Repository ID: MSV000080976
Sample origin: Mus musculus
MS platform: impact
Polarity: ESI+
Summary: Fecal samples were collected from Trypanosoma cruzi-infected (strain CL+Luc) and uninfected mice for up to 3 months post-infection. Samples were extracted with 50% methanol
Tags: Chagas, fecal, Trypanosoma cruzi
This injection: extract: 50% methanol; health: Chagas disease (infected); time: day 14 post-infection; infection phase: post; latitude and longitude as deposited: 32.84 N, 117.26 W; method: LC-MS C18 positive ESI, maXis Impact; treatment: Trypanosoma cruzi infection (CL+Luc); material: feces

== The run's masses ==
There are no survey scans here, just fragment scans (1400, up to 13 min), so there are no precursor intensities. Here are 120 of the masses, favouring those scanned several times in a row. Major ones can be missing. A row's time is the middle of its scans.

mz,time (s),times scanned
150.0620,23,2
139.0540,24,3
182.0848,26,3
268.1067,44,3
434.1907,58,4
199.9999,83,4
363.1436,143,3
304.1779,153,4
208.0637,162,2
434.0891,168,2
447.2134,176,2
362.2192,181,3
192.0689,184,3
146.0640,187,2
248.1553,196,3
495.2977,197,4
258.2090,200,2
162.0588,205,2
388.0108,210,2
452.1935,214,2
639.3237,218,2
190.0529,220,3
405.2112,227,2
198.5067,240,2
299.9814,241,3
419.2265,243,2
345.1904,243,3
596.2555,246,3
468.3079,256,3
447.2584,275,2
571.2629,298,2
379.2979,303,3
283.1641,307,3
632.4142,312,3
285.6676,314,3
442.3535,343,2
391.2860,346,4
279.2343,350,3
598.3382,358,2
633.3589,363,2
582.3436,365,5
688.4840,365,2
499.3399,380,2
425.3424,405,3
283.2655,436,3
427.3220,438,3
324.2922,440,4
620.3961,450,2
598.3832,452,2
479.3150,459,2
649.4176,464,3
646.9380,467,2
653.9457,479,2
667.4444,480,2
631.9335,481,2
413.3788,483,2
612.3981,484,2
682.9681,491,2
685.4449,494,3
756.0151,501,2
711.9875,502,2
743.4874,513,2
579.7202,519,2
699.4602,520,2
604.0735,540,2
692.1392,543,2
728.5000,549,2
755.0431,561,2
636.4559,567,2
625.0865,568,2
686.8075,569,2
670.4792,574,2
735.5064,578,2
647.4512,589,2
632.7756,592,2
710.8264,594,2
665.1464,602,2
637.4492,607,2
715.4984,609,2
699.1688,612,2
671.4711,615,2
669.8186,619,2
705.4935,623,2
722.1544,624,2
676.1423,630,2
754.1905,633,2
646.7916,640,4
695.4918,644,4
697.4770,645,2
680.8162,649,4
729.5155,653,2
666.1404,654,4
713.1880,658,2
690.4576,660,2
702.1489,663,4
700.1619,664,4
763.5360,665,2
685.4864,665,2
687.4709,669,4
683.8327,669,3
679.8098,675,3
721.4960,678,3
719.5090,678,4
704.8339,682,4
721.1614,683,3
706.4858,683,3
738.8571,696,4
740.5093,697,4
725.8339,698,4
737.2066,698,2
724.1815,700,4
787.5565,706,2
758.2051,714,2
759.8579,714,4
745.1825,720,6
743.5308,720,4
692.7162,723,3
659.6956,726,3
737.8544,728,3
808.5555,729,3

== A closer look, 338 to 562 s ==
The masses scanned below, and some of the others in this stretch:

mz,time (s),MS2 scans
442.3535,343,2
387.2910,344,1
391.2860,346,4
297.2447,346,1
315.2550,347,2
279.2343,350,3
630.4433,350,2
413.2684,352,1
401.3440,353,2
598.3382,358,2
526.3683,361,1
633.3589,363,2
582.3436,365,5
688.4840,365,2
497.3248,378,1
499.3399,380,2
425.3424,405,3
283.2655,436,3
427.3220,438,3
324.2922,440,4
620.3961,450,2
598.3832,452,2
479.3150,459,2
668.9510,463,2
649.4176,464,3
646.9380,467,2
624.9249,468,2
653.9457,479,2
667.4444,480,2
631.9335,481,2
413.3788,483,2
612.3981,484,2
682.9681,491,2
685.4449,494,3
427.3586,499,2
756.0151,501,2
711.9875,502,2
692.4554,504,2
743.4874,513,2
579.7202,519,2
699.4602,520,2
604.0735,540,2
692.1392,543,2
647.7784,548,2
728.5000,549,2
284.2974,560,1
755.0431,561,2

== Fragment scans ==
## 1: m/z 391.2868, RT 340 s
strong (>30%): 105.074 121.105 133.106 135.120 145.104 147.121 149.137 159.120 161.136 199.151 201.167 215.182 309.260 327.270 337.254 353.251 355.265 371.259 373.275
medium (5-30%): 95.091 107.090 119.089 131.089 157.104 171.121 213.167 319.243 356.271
Composition C24H39O4+; not identified further. A better scan would help confirm this.

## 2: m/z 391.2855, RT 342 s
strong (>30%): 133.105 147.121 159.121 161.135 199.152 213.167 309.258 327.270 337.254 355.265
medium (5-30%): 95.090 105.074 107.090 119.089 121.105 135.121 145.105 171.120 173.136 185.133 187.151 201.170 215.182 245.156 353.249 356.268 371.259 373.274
Composition C24H39O4+; not identified further. A better scan would help confirm this.

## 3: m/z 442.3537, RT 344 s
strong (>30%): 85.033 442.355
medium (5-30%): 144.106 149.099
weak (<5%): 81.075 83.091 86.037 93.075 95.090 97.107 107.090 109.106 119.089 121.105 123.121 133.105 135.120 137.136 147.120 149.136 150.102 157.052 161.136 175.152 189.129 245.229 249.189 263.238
Best ion formula, uncertain: C25H48NO5+. A better scan would help confirm this.

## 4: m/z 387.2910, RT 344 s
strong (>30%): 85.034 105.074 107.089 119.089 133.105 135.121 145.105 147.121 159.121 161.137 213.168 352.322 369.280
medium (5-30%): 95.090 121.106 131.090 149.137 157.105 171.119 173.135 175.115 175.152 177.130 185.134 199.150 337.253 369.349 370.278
Composition C25H39O3+; not identified further. A better scan would help confirm this. Some main peaks are unassigned, so the spectrum may be mixed.

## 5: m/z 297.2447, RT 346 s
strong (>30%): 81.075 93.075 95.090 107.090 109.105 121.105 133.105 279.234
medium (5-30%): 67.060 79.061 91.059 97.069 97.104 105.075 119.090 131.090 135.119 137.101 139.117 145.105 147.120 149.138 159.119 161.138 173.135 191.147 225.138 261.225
Best ion formula, uncertain: C18H33O3+. Some main peaks are unassigned, so the spectrum may be mixed.

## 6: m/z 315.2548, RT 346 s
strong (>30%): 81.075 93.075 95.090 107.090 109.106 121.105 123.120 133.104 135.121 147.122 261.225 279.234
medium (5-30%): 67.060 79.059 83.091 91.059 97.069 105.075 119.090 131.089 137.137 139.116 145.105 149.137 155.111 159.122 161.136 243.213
C18H35O4+; most likely C18H34O4 as [M+H]+. No structure assigned. Some main peaks are unassigned, so the spectrum may be mixed.

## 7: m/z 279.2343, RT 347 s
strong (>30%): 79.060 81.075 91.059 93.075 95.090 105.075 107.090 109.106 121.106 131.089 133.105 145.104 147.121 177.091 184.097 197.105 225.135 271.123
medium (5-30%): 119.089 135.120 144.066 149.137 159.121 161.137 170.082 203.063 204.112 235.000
Elutes with scan 6, and the two masses fit one molecule, C18H34O4, as [M+H]+ there and [M+H-2H2O]+ here. That would make the ion C18H31O2+.

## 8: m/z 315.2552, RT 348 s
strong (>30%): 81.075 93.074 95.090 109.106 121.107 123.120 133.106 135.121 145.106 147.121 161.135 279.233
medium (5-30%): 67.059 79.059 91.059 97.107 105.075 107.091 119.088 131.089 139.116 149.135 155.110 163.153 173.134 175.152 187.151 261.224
C18H35O4+; most likely C18H34O4 as [M+H]+. No structure assigned. Some main peaks are unassigned, so the spectrum may be mixed.

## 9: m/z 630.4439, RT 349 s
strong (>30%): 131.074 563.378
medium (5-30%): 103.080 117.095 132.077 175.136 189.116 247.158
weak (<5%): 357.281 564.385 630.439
Composition C30H64NO12+; not identified further. A better scan would help confirm this.
Peaks: 247.158 C12H23O5+

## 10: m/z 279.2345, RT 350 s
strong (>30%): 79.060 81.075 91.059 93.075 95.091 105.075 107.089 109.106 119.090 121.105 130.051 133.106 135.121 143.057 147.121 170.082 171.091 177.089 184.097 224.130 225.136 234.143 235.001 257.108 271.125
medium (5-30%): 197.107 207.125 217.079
Appears at about the same time as scan 6, and the two masses fit one molecule, C18H34O4, as [M+H]+ there and [M+H-2H2O]+ here. Without that clue: Unknown.

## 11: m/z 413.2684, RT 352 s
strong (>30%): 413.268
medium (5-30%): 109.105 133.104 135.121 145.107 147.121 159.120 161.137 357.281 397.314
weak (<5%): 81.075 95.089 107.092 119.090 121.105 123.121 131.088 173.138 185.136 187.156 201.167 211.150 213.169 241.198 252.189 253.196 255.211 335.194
Best ion formula, uncertain: C24H38NaO4+.

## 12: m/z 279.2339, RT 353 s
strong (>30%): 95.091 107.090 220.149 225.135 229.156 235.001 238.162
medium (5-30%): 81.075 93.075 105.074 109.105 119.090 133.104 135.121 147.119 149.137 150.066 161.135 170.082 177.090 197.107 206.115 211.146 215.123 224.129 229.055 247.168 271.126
Appears at about the same time as scan 6, and the two masses fit one molecule, C18H34O4, as [M+H]+ there and [M+H-2H2O]+ here. From this scan alone: No annotation.

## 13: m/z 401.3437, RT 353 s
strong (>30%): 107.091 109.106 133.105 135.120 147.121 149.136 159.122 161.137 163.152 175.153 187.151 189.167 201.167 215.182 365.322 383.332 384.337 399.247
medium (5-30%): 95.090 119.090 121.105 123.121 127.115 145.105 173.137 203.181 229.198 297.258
Composition C27H45O2+; not identified further. Some main peaks are unassigned, so the spectrum may be mixed.

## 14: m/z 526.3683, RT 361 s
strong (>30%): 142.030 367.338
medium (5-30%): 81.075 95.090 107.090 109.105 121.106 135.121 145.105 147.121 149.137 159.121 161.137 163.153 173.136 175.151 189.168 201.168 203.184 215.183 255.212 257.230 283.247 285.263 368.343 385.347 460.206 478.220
Best ion formula, uncertain: C29H53NO5P+. A better scan would help confirm this.
Peaks: 215.183 C16H23+; 255.212 C19H27+; 257.230 C19H29+; 283.247 C21H31+; 367.338 C27H43+

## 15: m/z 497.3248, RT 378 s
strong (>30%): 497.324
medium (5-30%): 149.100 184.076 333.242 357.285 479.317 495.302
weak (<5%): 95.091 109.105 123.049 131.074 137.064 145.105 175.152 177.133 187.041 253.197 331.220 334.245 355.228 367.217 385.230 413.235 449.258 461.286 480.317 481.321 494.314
Mass differences fit H2O to 479.317.

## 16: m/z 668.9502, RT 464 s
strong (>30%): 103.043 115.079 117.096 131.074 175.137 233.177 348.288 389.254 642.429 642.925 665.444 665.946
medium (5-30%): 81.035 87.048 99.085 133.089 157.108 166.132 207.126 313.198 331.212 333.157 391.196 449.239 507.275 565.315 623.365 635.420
Unassigned.

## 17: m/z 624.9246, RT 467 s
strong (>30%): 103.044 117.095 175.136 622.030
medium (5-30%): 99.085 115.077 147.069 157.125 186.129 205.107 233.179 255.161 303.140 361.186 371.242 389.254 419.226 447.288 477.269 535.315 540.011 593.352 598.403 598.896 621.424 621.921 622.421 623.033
No annotation.

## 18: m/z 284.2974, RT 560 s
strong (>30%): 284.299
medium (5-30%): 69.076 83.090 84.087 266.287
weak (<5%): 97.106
C18H38NO+; most likely C18H37NO as [M+H]+. No structure assigned.

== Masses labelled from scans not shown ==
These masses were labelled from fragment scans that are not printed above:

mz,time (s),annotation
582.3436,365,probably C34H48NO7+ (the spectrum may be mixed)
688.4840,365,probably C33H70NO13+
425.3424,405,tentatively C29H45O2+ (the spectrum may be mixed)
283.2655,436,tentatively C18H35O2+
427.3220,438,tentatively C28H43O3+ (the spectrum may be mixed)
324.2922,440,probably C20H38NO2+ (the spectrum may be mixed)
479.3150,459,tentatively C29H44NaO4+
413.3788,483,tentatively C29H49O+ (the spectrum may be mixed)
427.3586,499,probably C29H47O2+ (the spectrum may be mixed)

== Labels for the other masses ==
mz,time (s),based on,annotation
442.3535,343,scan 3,tentatively C25H48NO5+
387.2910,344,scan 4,probably C25H39O3+ (the spectrum may be mixed)
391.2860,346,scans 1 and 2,probably C24H39O4+
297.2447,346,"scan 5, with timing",probably [M+H-H2O]+ of the molecule that gives 315.2550 (C18H34O4)
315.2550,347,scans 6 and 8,probably C18H34O4 [M+H]+ (the spectrum may be mixed)
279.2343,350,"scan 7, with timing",probably [M+H-2H2O]+ of the molecule that gives 315.2550 (C18H34O4)
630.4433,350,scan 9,probably C30H64NO12+
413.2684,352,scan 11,tentatively C24H38NaO4+
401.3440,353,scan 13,probably C27H45O2+ (the spectrum may be mixed)
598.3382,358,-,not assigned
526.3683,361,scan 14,tentatively C29H53NO5P+
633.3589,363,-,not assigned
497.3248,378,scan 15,not assigned
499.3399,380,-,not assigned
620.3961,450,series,"probably a PEG-type polymer or detergent, in a series with steps of C2H4O"
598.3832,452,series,"probably a PEG-type polymer or detergent, in a series with steps of C2H4O"
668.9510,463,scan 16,not assigned
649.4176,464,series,"probably a PEG-type polymer or detergent, in a series with steps of C2H4O"
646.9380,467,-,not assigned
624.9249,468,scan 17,not assigned
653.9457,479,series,"probably a PEG-type polymer or detergent, in a series with steps of C2H4O"
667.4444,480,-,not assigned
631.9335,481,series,"probably a PEG-type polymer or detergent, in a series with steps of C2H4O"
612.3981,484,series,"probably a PEG-type polymer or detergent, in a series with steps of C2H4O"
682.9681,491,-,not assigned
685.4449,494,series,"probably a PEG-type polymer or detergent, in a series with steps of C2H4O"
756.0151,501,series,"probably a PEG-type polymer or detergent, in a series with steps of C2H4O"
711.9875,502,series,"probably a PEG-type polymer or detergent, in a series with steps of C2H4O"
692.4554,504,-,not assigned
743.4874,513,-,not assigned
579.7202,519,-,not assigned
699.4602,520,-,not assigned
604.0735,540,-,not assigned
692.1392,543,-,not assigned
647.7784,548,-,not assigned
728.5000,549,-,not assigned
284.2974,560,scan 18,probably C18H37NO [M+H]+
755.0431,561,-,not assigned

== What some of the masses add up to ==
- At 347 s, 3 masses probably come from one molecule, C18H34O4: 315.2550 [M+H]+, 297.2447 [M+H-H2O]+ and 279.2343 [M+H-2H2O]+.